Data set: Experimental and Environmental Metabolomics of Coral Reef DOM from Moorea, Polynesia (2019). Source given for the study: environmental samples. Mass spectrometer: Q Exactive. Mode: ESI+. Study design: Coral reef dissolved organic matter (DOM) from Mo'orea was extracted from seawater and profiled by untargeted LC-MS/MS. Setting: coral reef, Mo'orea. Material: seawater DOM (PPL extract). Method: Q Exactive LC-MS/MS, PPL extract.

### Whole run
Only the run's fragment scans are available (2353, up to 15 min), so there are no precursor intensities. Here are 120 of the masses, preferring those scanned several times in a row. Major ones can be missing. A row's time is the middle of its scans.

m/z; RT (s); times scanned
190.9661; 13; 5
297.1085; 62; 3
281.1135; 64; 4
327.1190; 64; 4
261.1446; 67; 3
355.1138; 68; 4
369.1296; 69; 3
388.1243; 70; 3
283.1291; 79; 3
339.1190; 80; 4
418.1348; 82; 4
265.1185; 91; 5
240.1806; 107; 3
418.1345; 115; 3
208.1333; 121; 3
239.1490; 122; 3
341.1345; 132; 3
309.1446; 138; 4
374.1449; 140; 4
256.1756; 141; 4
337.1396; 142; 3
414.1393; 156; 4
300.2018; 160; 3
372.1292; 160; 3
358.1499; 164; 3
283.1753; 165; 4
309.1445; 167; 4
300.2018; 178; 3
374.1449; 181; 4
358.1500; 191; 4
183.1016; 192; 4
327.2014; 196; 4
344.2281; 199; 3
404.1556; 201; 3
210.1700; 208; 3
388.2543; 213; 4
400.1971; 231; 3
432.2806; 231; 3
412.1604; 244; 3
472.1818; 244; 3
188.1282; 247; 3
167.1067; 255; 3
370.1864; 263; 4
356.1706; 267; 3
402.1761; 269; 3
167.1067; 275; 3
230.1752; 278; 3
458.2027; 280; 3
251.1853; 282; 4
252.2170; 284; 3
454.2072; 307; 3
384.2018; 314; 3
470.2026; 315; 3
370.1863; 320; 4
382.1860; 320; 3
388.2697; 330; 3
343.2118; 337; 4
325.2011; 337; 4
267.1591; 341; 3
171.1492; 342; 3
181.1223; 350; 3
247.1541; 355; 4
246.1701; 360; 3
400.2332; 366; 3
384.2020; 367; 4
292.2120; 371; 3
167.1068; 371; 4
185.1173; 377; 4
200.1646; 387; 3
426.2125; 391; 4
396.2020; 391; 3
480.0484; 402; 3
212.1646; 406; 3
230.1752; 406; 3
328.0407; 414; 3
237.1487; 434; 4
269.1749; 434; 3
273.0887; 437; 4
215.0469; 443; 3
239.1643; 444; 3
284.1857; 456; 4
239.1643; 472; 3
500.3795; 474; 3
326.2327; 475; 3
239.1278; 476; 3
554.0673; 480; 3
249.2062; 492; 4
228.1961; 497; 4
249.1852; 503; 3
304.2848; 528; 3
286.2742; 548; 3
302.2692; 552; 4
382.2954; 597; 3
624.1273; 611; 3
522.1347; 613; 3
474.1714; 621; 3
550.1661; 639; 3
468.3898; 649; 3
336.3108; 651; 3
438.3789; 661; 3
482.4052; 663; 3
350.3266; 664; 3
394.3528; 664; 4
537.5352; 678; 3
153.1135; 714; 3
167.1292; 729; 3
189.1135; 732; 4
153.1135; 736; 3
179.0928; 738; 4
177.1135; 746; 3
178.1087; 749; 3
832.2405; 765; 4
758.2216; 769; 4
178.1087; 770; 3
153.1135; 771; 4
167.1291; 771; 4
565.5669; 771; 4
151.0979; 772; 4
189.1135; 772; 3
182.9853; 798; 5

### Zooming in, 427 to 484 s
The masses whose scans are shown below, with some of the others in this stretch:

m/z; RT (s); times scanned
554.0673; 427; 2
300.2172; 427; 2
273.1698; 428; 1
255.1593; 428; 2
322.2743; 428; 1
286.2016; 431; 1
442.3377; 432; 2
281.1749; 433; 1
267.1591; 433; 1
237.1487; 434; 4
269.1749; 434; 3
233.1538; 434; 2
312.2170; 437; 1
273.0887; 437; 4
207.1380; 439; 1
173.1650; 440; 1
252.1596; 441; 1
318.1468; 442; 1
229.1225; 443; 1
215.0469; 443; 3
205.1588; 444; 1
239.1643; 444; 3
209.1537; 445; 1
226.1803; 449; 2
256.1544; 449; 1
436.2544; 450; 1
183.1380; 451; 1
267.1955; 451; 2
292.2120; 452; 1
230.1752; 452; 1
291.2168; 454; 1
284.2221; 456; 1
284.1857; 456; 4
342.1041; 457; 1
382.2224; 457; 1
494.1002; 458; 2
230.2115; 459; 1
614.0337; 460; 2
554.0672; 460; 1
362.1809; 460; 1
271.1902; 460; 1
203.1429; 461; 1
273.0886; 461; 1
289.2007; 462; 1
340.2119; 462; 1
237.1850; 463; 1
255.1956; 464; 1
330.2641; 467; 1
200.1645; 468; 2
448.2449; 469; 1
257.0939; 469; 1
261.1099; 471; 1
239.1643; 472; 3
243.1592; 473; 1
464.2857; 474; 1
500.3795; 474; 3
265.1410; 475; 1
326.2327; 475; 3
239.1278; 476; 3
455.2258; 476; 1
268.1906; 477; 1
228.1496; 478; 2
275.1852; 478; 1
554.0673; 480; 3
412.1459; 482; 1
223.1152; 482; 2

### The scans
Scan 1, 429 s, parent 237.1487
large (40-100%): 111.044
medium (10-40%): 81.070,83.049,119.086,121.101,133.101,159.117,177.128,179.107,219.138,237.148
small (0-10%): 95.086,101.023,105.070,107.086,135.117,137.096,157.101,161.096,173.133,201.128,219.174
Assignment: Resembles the [M+H]+ spectrum of 7-methylidene-10-oxo-4-propan-2-ylundec-5-enoic acid (C=C(C=CC(CCC(=O)O)C(C)C)CCC(C)=O, m/z 253.1798); the precursor differs by -CH4. Likely C14H20O3, observed as [M+H]+. Treat the relationship as a lead only.
Assigned peaks: m/z 81.070 C6H9+ | m/z 95.086 C7H11+ | m/z 105.070 C8H9+ | m/z 107.086 C8H11+ | m/z 111.044 C6H7O2+ | m/z 119.086 C9H11+ | m/z 121.101 C9H13+ | m/z 133.101 C10H13+ | m/z 135.117 C10H15+ | m/z 137.096 C9H13O+ | m/z 157.101 C12H13+ | m/z 159.117 C12H15+ | m/z 161.096 C11H13O+ | m/z 173.133 C13H17+ | m/z 177.128 C12H17O+ | m/z 179.107 C11H15O2+ | m/z 201.128 C14H17O+ | m/z 219.138 C14H19O2+ | m/z 237.148 precursor

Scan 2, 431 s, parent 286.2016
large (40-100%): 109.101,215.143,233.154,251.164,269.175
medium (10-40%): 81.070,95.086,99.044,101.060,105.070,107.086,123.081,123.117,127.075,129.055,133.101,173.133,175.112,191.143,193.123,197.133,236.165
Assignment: Ion formula C15H28NO4+; adduct and structure open. Estimated probability 1.00.
Assigned peaks: m/z 81.070 C6H9+ | m/z 95.086 C7H11+ | m/z 99.044 C5H7O2+ | m/z 101.060 C5H9O2+ | m/z 105.070 C8H9+ | m/z 107.086 C8H11+ | m/z 109.101 C8H13+ | m/z 123.081 C8H11O+ | m/z 123.117 C9H15+ | m/z 127.075 C7H11O2+ | m/z 129.055 C6H9O3+ | m/z 133.101 C10H13+ | m/z 173.133 C13H17+ | m/z 175.112 C12H15O+ | m/z 191.143 C13H19O+ | m/z 193.123 C12H17O2+ | m/z 197.133 C15H17+ | m/z 215.143 C15H19O+ | m/z 233.154 C15H21O2+ | m/z 236.165 C14H22NO2+ | m/z 251.164 C15H23O3+ | m/z 269.175 C15H25O4+

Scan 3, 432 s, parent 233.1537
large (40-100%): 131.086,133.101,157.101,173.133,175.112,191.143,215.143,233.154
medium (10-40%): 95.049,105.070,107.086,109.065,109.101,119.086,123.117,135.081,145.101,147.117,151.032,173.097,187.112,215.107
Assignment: Ion formula C15H21O2+; adduct and structure open. Estimated probability 1.00.
Assigned peaks: m/z 95.049 C6H7O+ | m/z 105.070 C8H9+ | m/z 107.086 C8H11+ | m/z 109.065 C7H9O+ | m/z 109.101 C8H13+ | m/z 119.086 C9H11+ | m/z 123.117 C9H15+ | m/z 131.086 C10H11+ | m/z 133.101 C10H13+ | m/z 135.081 C9H11O+ | m/z 145.101 C11H13+ | m/z 147.117 C11H15+ | m/z 157.101 C12H13+ | m/z 173.097 C12H13O+ | m/z 173.133 C13H17+ | m/z 175.112 C12H15O+ | m/z 187.112 C13H15O+ | m/z 191.143 C13H19O+ | m/z 215.143 C15H19O+ | m/z 233.154 precursor

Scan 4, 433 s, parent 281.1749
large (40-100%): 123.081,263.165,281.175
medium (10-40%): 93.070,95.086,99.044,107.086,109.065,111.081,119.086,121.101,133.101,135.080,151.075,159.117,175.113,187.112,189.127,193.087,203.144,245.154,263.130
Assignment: Ion formula C16H25O4+; adduct and structure open. Estimated probability 1.00.
Assigned peaks: m/z 93.070 C7H9+ | m/z 95.086 C7H11+ | m/z 99.044 C5H7O2+ | m/z 107.086 C8H11+ | m/z 109.065 C7H9O+ | m/z 111.081 C7H11O+ | m/z 119.086 C9H11+ | m/z 121.101 C9H13+ | m/z 123.081 C8H11O+ | m/z 133.101 C10H13+ | m/z 135.080 C9H11O+ | m/z 151.075 C9H11O2+ | m/z 159.117 C12H15+ | m/z 187.112 C13H15O+ | m/z 189.127 C13H17O+ | m/z 193.087 C11H13O3+ | m/z 203.144 C14H19O+ | m/z 245.154 C16H21O2+ | m/z 263.165 C16H23O3+ | m/z 281.175 precursor

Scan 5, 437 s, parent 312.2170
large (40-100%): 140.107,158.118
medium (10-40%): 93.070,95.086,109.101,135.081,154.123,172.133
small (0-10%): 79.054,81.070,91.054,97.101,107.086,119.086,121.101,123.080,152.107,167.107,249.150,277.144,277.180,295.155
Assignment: Ion formula C17H30NO4+; adduct and structure open. Estimated probability 1.00.
Assigned peaks: m/z 79.054 C6H7+ | m/z 91.054 C7H7+ | m/z 93.070 C7H9+ | m/z 95.086 C7H11+ | m/z 97.101 C7H13+ | m/z 107.086 C8H11+ | m/z 109.101 C8H13+ | m/z 123.080 C8H11O+ | m/z 135.081 C9H11O+ | m/z 140.107 C8H14NO+ | m/z 154.123 C9H16NO+ | m/z 158.118 C8H16NO2+ | m/z 167.107 C10H15O2+ | m/z 172.133 C9H18NO2+

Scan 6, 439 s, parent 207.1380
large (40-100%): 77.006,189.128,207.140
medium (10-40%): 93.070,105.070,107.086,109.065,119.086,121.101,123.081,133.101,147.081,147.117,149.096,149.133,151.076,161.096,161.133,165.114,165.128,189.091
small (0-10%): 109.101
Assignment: Neutral losses: H2O to 189.128, CH2O2 to 161.133, C2H6O to 161.096, C2H4O2 to 147.117. Small ions: 165.128 C11H17O+, 161.133 C12H17+, 151.076 C9H11O2+, 149.133 C11H17+, 149.096 C10H13O+, 147.117 C11H15+, 133.101 C10H13+, 123.081 C8H11O+, 121.101 C9H13+, 119.086 C9H11+, 109.101 C8H13+, 109.065 C7H9O+, 107.086 C8H11+, 105.070 C8H9+, 93.070 C7H9+.

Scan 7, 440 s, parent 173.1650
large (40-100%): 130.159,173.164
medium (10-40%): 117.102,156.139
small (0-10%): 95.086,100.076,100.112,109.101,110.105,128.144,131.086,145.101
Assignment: Ion C9H21N2O+, likely [M+H]+ of C9H20N2O; structure open. Estimated probability 0.98.
Candidates for C9H20N2O [M+H]+, with the chance of each: 1,1-dibutylurea, CCCCN(CCCC)C(N)=O 46% | something else 54%
Assigned peaks: m/z 100.112 C6H14N+ | m/z 117.102 C5H13N2O+ | m/z 130.159 C8H20N+ | m/z 156.139 C9H18NO+ | m/z 173.164 precursor

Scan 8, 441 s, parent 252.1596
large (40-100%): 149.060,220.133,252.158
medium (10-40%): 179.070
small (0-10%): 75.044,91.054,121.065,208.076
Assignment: Ion C14H22NO3+, likely [M+H]+ of C14H21NO3; structure open. Estimated probability 1.00.
Candidates for C14H21NO3 [M+H]+, with the chance of each: CCN(CC)C(=O)c1cccc(C(OC)OC)c1 (in silico) 14% | N,N-diethyl-4-methoxy-3-(methoxymethyl)benzamide, CCN(CC)C(=O)c1ccc(OC)c(COC)c1 4% | something else 82%
Assigned peaks: m/z 149.060 C9H9O2+ | m/z 179.070 C10H11O3+ | m/z 220.133 C13H18NO2+ | m/z 252.158 precursor

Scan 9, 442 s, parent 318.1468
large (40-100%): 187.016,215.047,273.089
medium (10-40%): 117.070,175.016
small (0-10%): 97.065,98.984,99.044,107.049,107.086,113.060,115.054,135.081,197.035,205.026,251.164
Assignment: Neutral losses: C2H7N to 273.089. Small ions: 117.070 C9H9+. Tentative formulas, best first: C14H25NO5P+, score 0.43.

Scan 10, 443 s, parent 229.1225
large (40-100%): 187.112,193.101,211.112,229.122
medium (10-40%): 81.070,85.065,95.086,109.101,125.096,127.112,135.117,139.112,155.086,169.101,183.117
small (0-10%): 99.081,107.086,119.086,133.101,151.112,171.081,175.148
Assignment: Ion formula C15H17O2+; adduct and structure open. Estimated probability 1.00.
Assigned peaks: m/z 81.070 C6H9+ | m/z 85.065 C5H9O+ | m/z 95.086 C7H11+ | m/z 99.081 C6H11O+ | m/z 107.086 C8H11+ | m/z 109.101 C8H13+ | m/z 119.086 C9H11+ | m/z 125.096 C8H13O+ | m/z 133.101 C10H13+ | m/z 155.086 C12H11+ | m/z 169.101 C13H13+ | m/z 171.081 C12H11O+ | m/z 183.117 C14H15+ | m/z 187.112 C13H15O+ | m/z 193.101 C15H13+ | m/z 211.112 C15H15O+ | m/z 229.122 precursor

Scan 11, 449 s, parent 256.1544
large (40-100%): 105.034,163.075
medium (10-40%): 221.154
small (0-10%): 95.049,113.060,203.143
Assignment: Ion formula C13H22NO4+; adduct and structure open. Estimated probability 1.00. Likely class: Benzene and substituted derivatives.
Assigned peaks: m/z 105.034 C7H5O+ | m/z 163.075 C10H11O2+

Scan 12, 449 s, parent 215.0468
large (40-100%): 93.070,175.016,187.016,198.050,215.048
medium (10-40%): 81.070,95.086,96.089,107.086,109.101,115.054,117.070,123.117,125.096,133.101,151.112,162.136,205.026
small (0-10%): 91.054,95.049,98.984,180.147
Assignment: Ion C9H12O4P+, likely [M+H]+ of C9H11O4P; structure open. Estimated probability 0.92.
Assigned peaks: m/z 81.070 C6H9+ | m/z 91.054 C7H7+ | m/z 93.070 C7H9+ | m/z 95.049 C6H7O+ | m/z 95.086 C7H11+ | m/z 98.984 H4O4P+ | m/z 107.086 C8H11+ | m/z 115.054 C9H7+ | m/z 117.070 C9H9+ | m/z 175.016 C6H8O4P+ | m/z 187.016 C7H8O4P+ | m/z 215.048 precursor

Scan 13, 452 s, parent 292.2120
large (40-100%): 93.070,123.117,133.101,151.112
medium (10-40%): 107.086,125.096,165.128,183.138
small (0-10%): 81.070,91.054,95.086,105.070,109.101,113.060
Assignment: Ion C14H30NO5+, likely [M+NH4]+ of C14H26O5; structure open. Estimated probability 0.89.
Assigned peaks: m/z 81.070 C6H9+ | m/z 93.070 C7H9+ | m/z 105.070 C8H9+ | m/z 107.086 C8H11+ | m/z 109.101 C8H13+ | m/z 123.117 C9H15+ | m/z 125.096 C8H13O+ | m/z 133.101 C10H13+ | m/z 151.112 C10H15O+ | m/z 165.128 C11H17O+ | m/z 183.138 C11H19O2+

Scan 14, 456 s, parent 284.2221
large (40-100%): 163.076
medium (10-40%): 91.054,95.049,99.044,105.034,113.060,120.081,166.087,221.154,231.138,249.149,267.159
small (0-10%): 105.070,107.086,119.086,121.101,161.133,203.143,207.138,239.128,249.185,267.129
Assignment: Ion formula probably C16H30NO3+. Much of the strong signal is not assigned to this ion.

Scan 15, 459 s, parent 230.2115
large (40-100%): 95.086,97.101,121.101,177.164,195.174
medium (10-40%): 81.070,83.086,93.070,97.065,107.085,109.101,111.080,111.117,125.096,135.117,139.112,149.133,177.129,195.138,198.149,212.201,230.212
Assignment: Ion formula C13H28NO2+; adduct and structure open. Estimated probability 0.99. Likely class: Fatty Acyls.
Assigned peaks: m/z 81.070 C6H9+ | m/z 83.086 C6H11+ | m/z 93.070 C7H9+ | m/z 95.086 C7H11+ | m/z 97.065 C6H9O+ | m/z 97.101 C7H13+ | m/z 107.085 C8H11+ | m/z 109.101 C8H13+ | m/z 111.080 C7H11O+ | m/z 111.117 C8H15+ | m/z 121.101 C9H13+ | m/z 125.096 C8H13O+ | m/z 135.117 C10H15+ | m/z 149.133 C11H17+ | m/z 177.164 C13H21+ | m/z 195.174 C13H23O+ | m/z 212.201 C13H26NO+ | m/z 230.212 precursor

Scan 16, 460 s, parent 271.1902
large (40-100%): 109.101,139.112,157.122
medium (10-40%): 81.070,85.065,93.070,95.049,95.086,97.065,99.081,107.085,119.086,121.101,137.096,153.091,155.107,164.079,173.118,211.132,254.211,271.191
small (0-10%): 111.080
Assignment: Ion formula C15H27O4+; adduct and structure open. Estimated probability 1.00.
Assigned peaks: m/z 81.070 C6H9+ | m/z 85.065 C5H9O+ | m/z 93.070 C7H9+ | m/z 95.049 C6H7O+ | m/z 95.086 C7H11+ | m/z 97.065 C6H9O+ | m/z 99.081 C6H11O+ | m/z 107.085 C8H11+ | m/z 109.101 C8H13+ | m/z 111.080 C7H11O+ | m/z 119.086 C9H11+ | m/z 121.101 C9H13+ | m/z 137.096 C9H13O+ | m/z 139.112 C9H15O+ | m/z 153.091 C9H13O2+ | m/z 155.107 C9H15O2+ | m/z 157.122 C9H17O2+ | m/z 173.118 C9H17O3+ | m/z 211.132 C12H19O3+ | m/z 271.191 precursor

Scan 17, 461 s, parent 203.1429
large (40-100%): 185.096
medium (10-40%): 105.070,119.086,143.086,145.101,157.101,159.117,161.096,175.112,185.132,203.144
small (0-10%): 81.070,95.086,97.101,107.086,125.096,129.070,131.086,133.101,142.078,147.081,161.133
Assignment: Ion formula C14H19O+; adduct and structure open. Estimated probability 1.00.
Assigned peaks: m/z 81.070 C6H9+ | m/z 95.086 C7H11+ | m/z 97.101 C7H13+ | m/z 105.070 C8H9+ | m/z 107.086 C8H11+ | m/z 119.086 C9H11+ | m/z 125.096 C8H13O+ | m/z 129.070 C10H9+ | m/z 131.086 C10H11+ | m/z 133.101 C10H13+ | m/z 143.086 C11H11+ | m/z 145.101 C11H13+ | m/z 147.081 C10H11O+ | m/z 157.101 C12H13+ | m/z 159.117 C12H15+ | m/z 161.096 C11H13O+ | m/z 161.133 C12H17+ | m/z 175.112 C12H15O+ | m/z 185.132 C14H17+ | m/z 203.144 precursor

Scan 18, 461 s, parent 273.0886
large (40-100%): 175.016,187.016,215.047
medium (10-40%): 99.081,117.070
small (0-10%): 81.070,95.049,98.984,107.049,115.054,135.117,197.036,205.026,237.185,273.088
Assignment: Ion formula probably C12H18O5P+. Estimated probability 0.78.
Assigned peaks: m/z 98.984 H4O4P+ | m/z 99.081 C6H11O+ | m/z 115.054 C9H7+ | m/z 117.070 C9H9+ | m/z 175.016 C6H8O4P+ | m/z 187.016 C7H8O4P+ | m/z 205.026 C7H10O5P+ | m/z 215.047 C9H12O4P+ | m/z 273.088 precursor

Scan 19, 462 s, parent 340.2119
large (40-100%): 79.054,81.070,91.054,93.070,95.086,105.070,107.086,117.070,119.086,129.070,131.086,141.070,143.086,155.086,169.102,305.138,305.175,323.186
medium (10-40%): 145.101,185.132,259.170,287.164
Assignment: Ion formula C18H30NO5+; adduct and structure open. Estimated probability 1.00.
Assigned peaks: m/z 79.054 C6H7+ | m/z 81.070 C6H9+ | m/z 91.054 C7H7+ | m/z 93.070 C7H9+ | m/z 95.086 C7H11+ | m/z 105.070 C8H9+ | m/z 107.086 C8H11+ | m/z 117.070 C9H9+ | m/z 119.086 C9H11+ | m/z 129.070 C10H9+ | m/z 131.086 C10H11+ | m/z 141.070 C11H9+ | m/z 143.086 C11H11+ | m/z 145.101 C11H13+ | m/z 155.086 C12H11+ | m/z 169.102 C13H13+ | m/z 185.132 C14H17+ | m/z 259.170 C17H23O2+ | m/z 287.164 C18H23O3+ | m/z 305.175 C18H25O4+ | m/z 323.186 C18H27O5+

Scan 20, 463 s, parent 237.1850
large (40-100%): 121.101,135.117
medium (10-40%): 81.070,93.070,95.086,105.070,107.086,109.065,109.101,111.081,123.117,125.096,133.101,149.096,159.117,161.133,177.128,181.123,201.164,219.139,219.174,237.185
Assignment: Ion formula C15H25O2+; adduct and structure open. Estimated probability 1.00.
Assigned peaks: m/z 81.070 C6H9+ | m/z 93.070 C7H9+ | m/z 95.086 C7H11+ | m/z 105.070 C8H9+ | m/z 107.086 C8H11+ | m/z 109.065 C7H9O+ | m/z 109.101 C8H13+ | m/z 111.081 C7H11O+ | m/z 121.101 C9H13+ | m/z 123.117 C9H15+ | m/z 125.096 C8H13O+ | m/z 133.101 C10H13+ | m/z 135.117 C10H15+ | m/z 149.096 C10H13O+ | m/z 159.117 C12H15+ | m/z 161.133 C12H17+ | m/z 177.128 C12H17O+ | m/z 181.123 C11H17O2+ | m/z 201.164 C15H21+ | m/z 219.174 C15H23O+ | m/z 237.185 precursor

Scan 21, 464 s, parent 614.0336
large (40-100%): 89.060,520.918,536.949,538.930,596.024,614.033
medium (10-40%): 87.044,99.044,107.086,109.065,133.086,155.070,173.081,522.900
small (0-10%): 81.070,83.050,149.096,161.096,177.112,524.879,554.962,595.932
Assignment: Likely inorganic or metal-containing ion. Estimated probability 0.80.

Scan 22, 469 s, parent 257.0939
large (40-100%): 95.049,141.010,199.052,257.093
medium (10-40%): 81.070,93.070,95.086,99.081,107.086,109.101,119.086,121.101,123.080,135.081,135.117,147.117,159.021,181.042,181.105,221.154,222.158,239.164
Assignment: Small ions: 147.117 C11H15+, 135.117 C10H15+, 135.081 C9H11O+, 123.080 C8H11O+, 121.101 C9H13+, 119.086 C9H11+, 109.101 C8H13+, 107.086 C8H11+, 99.081 C6H11O+, 95.086 C7H11+, 95.049 C6H7O+, 93.070 C7H9+, 81.070 C6H9+. Tentative formulas, best first: C12H18O4P+, score 0.31; C13H18ClO3+, score 0.09.

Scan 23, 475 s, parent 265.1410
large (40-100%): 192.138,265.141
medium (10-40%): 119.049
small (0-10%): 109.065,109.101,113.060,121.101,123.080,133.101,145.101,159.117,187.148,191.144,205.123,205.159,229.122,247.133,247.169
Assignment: Ion formula probably C13H22NaO4+.

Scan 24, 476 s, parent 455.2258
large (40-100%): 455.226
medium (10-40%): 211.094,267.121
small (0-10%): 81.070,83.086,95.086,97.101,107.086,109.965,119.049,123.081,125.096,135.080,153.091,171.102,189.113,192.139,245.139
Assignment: Ion formula probably C21H36NaO9+.
Assigned peaks: m/z 97.101 C7H13+ | m/z 107.086 C8H11+ | m/z 125.096 C8H13O+ | m/z 135.080 C9H11O+ | m/z 171.102 C9H15O3+ | m/z 189.113 C9H17O4+ | m/z 211.094 C9H16NaO4+ | m/z 245.139 C12H21O5+ | m/z 267.121 C12H20NaO5+ | m/z 455.226 precursor

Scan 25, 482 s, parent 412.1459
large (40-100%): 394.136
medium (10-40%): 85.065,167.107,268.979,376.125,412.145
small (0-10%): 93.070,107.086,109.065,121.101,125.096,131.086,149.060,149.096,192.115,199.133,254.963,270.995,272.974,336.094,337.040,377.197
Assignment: Neutral losses: H2O to 394.136, 2 H2O to 376.125. Small ions: 167.107 C10H15O2+, 121.101 C9H13+, 85.065 C5H9O+. Tentative formulas, best first: C16H30NO7S2+, score 0.09.

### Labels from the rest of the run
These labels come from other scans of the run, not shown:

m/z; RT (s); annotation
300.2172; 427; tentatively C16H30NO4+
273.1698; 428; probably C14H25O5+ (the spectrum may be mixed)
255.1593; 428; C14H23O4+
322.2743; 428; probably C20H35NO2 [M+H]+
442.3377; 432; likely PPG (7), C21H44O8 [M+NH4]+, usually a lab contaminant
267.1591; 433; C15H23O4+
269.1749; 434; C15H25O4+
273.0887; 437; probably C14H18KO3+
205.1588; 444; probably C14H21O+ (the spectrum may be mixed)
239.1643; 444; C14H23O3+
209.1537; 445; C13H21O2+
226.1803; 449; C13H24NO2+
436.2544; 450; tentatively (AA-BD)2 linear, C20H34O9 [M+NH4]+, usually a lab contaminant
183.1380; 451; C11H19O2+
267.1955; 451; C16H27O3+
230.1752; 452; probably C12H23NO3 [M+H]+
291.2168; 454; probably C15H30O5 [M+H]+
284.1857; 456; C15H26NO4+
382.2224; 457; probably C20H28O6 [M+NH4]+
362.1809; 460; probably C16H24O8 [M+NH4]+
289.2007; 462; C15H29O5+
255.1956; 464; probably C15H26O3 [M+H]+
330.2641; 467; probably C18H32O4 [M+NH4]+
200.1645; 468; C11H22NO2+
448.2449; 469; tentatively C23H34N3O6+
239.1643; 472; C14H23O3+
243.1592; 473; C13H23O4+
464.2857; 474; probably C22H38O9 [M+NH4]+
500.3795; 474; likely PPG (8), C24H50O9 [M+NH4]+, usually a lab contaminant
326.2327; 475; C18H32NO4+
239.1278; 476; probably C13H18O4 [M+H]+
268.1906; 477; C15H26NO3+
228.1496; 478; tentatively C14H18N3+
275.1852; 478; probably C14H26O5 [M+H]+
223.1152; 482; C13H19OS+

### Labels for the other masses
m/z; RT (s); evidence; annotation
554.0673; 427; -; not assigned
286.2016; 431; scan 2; C15H28NO4+
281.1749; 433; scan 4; C16H25O4+
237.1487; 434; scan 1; probably C14H20O3 [M+H]+
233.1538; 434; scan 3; C15H21O2+
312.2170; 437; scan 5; C17H30NO4+
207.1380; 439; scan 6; not assigned
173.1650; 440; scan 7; probably C9H20N2O [M+H]+
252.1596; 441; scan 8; probably C14H21NO3 [M+H]+
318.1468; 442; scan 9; not assigned
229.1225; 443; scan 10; C15H17O2+
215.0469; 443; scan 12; probably C9H11O4P [M+H]+
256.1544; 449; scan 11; C13H22NO4+
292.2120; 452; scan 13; probably C14H26O5 [M+NH4]+
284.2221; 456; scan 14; tentatively C16H30NO3+ (the spectrum may be mixed)
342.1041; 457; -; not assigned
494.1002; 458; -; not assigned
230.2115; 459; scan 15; C13H28NO2+
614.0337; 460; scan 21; probably an inorganic or metal-containing ion
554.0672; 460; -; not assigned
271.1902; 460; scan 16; C15H27O4+
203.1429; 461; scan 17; C14H19O+
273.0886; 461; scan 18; tentatively C12H18O5P+
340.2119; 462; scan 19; C18H30NO5+
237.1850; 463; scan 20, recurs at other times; C15H25O2+ (perhaps background, or a peak's tail)
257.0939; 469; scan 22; not assigned
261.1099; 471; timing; probably [M+Na]+ of the molecule that gives 239.1278 (C13H18O4)
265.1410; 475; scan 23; tentatively C13H22NaO4+
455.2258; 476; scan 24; tentatively C21H36NaO9+
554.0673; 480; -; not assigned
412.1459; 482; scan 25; not assigned

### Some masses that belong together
- At 476 s, 2 masses probably come from one molecule, C13H18O4: 239.1278 [M+H]+ and 261.1099 [M+Na]+.